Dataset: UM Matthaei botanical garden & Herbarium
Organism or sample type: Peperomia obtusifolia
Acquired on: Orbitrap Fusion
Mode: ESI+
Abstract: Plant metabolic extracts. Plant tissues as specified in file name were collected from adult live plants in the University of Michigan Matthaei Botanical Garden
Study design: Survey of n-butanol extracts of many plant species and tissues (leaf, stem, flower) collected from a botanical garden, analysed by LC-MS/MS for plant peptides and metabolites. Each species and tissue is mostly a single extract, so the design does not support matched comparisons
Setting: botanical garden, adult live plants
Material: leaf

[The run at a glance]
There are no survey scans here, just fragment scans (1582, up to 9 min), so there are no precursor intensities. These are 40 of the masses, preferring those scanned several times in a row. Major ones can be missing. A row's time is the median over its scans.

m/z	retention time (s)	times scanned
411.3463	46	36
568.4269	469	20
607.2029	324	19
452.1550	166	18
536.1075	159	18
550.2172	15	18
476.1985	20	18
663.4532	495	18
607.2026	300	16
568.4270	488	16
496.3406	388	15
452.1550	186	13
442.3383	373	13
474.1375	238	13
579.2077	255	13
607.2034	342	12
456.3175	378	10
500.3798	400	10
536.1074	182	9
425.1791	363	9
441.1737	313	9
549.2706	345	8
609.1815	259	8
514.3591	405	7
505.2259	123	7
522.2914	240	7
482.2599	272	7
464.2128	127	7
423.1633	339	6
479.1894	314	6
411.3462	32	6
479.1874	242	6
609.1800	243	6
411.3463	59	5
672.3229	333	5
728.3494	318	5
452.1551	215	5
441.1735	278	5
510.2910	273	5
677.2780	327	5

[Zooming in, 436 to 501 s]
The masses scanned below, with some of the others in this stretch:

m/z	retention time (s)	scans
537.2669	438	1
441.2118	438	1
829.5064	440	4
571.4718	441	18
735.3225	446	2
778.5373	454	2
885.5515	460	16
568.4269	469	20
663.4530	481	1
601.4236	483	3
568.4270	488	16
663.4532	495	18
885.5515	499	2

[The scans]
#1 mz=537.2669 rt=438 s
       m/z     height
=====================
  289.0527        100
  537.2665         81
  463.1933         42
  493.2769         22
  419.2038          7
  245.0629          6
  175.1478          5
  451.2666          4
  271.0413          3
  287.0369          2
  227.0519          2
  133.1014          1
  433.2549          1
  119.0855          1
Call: Likely formula C26H42O10 ([M+Na]+, ion C26H42NaO10+).
Fragment ions:
  175.1478 C13H19+
  245.0629 C8H14NaO7+
  289.0527 C9H14NaO9+
  419.2038 C21H32NaO7+
  463.1933 C22H32NaO9+ (C4H10O lost)
  493.2769 C25H42NaO8+ (CO2 lost)
  537.2665 C26H42NaO10+ precursor

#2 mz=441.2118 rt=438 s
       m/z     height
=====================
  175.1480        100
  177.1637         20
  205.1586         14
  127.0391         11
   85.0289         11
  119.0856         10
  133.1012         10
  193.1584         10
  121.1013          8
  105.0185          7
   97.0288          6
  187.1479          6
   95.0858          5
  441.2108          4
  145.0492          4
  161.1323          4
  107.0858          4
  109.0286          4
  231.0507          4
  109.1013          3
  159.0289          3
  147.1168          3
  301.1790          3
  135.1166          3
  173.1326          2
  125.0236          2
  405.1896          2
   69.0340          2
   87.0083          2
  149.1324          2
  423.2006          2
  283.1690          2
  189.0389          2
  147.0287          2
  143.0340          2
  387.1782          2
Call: Ion formula C22H33O9+; adduct and structure open.
Fragment ions:
  85.0289 C4H5O2+
  95.0858 C7H11+
  97.0288 C5H5O2+
  105.0185 C3H5O4+
  119.0856 C9H11+
  121.1013 C9H13+
  127.0391 C6H7O3+
  133.1012 C10H13+
  145.0492 C6H9O4+
  161.1323 C12H17+
  175.1480 C13H19+
  177.1637 C13H21+
  187.1479 C14H19+
  193.1584 C13H21O+
  205.1586 C14H21O+
  441.2108 C22H33O9+ precursor

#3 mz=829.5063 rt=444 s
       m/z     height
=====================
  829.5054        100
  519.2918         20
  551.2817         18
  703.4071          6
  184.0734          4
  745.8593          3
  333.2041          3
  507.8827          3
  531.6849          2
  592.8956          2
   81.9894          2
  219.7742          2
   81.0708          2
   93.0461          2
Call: Tentative composition C42H73N2O14+. This ion alone may not settle the call.
Fragment ions:
  81.0708 C6H9+
  519.2918 C24H43N2O10+
  551.2817 C24H43N2O12+
  703.4071 C39H59O11+
  829.5054 C42H73N2O14+ precursor

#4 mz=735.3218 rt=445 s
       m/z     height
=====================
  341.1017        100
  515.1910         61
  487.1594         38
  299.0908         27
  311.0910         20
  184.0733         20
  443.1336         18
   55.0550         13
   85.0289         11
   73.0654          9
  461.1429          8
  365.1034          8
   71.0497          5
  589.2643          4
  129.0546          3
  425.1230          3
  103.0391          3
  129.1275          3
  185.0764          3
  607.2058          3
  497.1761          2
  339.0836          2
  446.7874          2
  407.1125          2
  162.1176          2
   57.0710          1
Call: Tentative formulas, best first: C37H51O15+ 0.77. The first would be C37H50O15 as [M+H]+. Under C37H51O15+: fragments: 589.2643 C31H41O11+, 515.1910 C27H31O10+, 487.1594 C25H27O10+, 461.1429 C23H25O10+, 443.1336 C23H23O9+, 365.1034 C21H17O6+, 341.1017 C19H17O6+, 311.0910 C18H15O5+, 299.0908 C17H15O5+, 85.0289 C4H5O2+, 73.0654 C4H9O+, 71.0497 C4H7O+, 55.0550 C4H7+.

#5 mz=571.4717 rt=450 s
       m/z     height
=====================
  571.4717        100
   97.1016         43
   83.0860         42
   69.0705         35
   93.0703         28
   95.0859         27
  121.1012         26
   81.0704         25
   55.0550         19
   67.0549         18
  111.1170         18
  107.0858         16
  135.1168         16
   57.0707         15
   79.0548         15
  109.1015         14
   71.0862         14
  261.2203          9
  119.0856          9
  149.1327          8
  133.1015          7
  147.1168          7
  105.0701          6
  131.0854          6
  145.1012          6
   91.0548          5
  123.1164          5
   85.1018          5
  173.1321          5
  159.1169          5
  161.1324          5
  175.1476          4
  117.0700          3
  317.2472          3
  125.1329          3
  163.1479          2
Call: Tentative composition C37H63O4+.
Fragment ions:
  55.0550 C4H7+
  57.0707 C4H9+
  67.0549 C5H7+
  69.0705 C5H9+
  71.0862 C5H11+
  79.0548 C6H7+
  81.0704 C6H9+
  83.0860 C6H11+
  85.1018 C6H13+
  91.0548 C7H7+
  93.0703 C7H9+
  95.0859 C7H11+
  97.1016 C7H13+
  105.0701 C8H9+
  107.0858 C8H11+
  109.1015 C8H13+
  111.1170 C8H15+
  117.0700 C9H9+
  119.0856 C9H11+
  121.1012 C9H13+
  123.1164 C9H15+
  125.1329 C9H17+
  131.0854 C10H11+
  133.1015 C10H13+
  135.1168 C10H15+
  145.1012 C11H13+
  147.1168 C11H15+
  149.1327 C11H17+
  159.1169 C12H15+
  161.1324 C12H17+
  163.1479 C12H19+
  173.1321 C13H17+
  175.1476 C13H19+
  261.2203 C18H29O+
  317.2472 C21H33O2+
  571.4717 C37H63O4+ precursor

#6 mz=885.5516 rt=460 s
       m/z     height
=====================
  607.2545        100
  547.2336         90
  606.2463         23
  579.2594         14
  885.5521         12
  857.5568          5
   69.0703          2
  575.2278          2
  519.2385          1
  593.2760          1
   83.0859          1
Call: [M+H]+ of C55H72N4O6; a weak lead is Pheophytin-b, C=Cc1c(C)c2cc3nc(c4c5[nH]c(cc6nc(cc1[nH]2)C(C=O)=C6CC)c(C)c5C(=O)C4C(=O)OC)C(CCC(=O)OCC=C(C)CCCC(C)CCCC(C)CCCC(C)C)C3C or something close to it. Likely class: Tetrapyrroles and derivatives.
Fragment ions:
  547.2336 C33H31N4O4+
  579.2594 C34H35N4O5+
  606.2463 C35H34N4O6+•
  607.2545 C35H35N4O6+
  857.5568 C54H73N4O5+ (CO lost)
  885.5521 C55H73N4O6+ precursor

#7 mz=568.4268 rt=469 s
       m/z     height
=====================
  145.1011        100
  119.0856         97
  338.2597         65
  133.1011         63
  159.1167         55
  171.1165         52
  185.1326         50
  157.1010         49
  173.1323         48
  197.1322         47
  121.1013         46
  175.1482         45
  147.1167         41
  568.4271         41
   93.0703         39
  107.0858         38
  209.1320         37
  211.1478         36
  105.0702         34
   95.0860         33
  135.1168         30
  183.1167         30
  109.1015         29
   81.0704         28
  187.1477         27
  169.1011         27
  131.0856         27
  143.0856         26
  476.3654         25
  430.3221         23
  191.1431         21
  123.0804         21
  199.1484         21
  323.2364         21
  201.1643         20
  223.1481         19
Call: Tentative formulas, best first: C38H54N3O+ 0.16. Fragments with one fitting formula: 173.1323 C13H17+, 171.1165 C13H15+, 169.1011 C13H13+, 159.1167 C12H15+, 157.1010 C12H13+, 147.1167 C11H15+, 145.1011 C11H13+, 143.0856 C11H11+, 135.1168 C10H15+, 133.1011 C10H13+, 131.0856 C10H11+, 123.0804 C8H11O+, 121.1013 C9H13+, 119.0856 C9H11+, 109.1015 C8H13+, 107.0858 C8H11+, 105.0702 C8H9+, 95.0860 C7H11+, 93.0703 C7H9+, 81.0704 C6H9+.

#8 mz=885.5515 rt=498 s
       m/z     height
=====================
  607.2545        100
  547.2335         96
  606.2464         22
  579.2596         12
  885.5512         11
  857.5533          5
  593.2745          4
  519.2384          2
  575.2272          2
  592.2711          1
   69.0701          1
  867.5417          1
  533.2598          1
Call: [M+H]+ of C55H72N4O6; a weak lead is Pheophytin-b, C=Cc1c(C)c2cc3nc(c4c5[nH]c(cc6nc(cc1[nH]2)C(C=O)=C6CC)c(C)c5C(=O)C4C(=O)OC)C(CCC(=O)OCC=C(C)CCCC(C)CCCC(C)CCCC(C)C)C3C or something close to it. Likely class: Tetrapyrroles and derivatives.
Fragment ions:
  547.2335 C33H31N4O4+
  579.2596 C34H35N4O5+
  606.2464 C35H34N4O6+•
  607.2545 C35H35N4O6+
  857.5533 C54H73N4O5+ (CO lost)
  885.5512 C55H73N4O6+ precursor

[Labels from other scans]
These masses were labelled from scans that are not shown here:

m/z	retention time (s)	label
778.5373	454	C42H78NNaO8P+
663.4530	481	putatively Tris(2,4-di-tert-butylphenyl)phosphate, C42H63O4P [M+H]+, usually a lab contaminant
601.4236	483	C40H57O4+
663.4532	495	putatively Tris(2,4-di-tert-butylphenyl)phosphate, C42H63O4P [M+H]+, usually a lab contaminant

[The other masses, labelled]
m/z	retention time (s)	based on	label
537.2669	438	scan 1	probably C26H42O10 [M+Na]+
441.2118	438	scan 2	C22H33O9+
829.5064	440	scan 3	tentatively C42H73N2O14+
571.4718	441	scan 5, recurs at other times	tentatively C37H63O4+ (perhaps background, or a peak's tail)
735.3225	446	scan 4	unlabelled
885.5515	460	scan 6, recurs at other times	tentatively Pheophytin-b or an isomer, C55H72N4O6 [M+H]+ (perhaps background, or a peak's tail)
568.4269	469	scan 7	unlabelled
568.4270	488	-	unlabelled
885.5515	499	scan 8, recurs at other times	tentatively Pheophytin-b or an isomer, C55H72N4O6 [M+H]+ (perhaps background, or a peak's tail)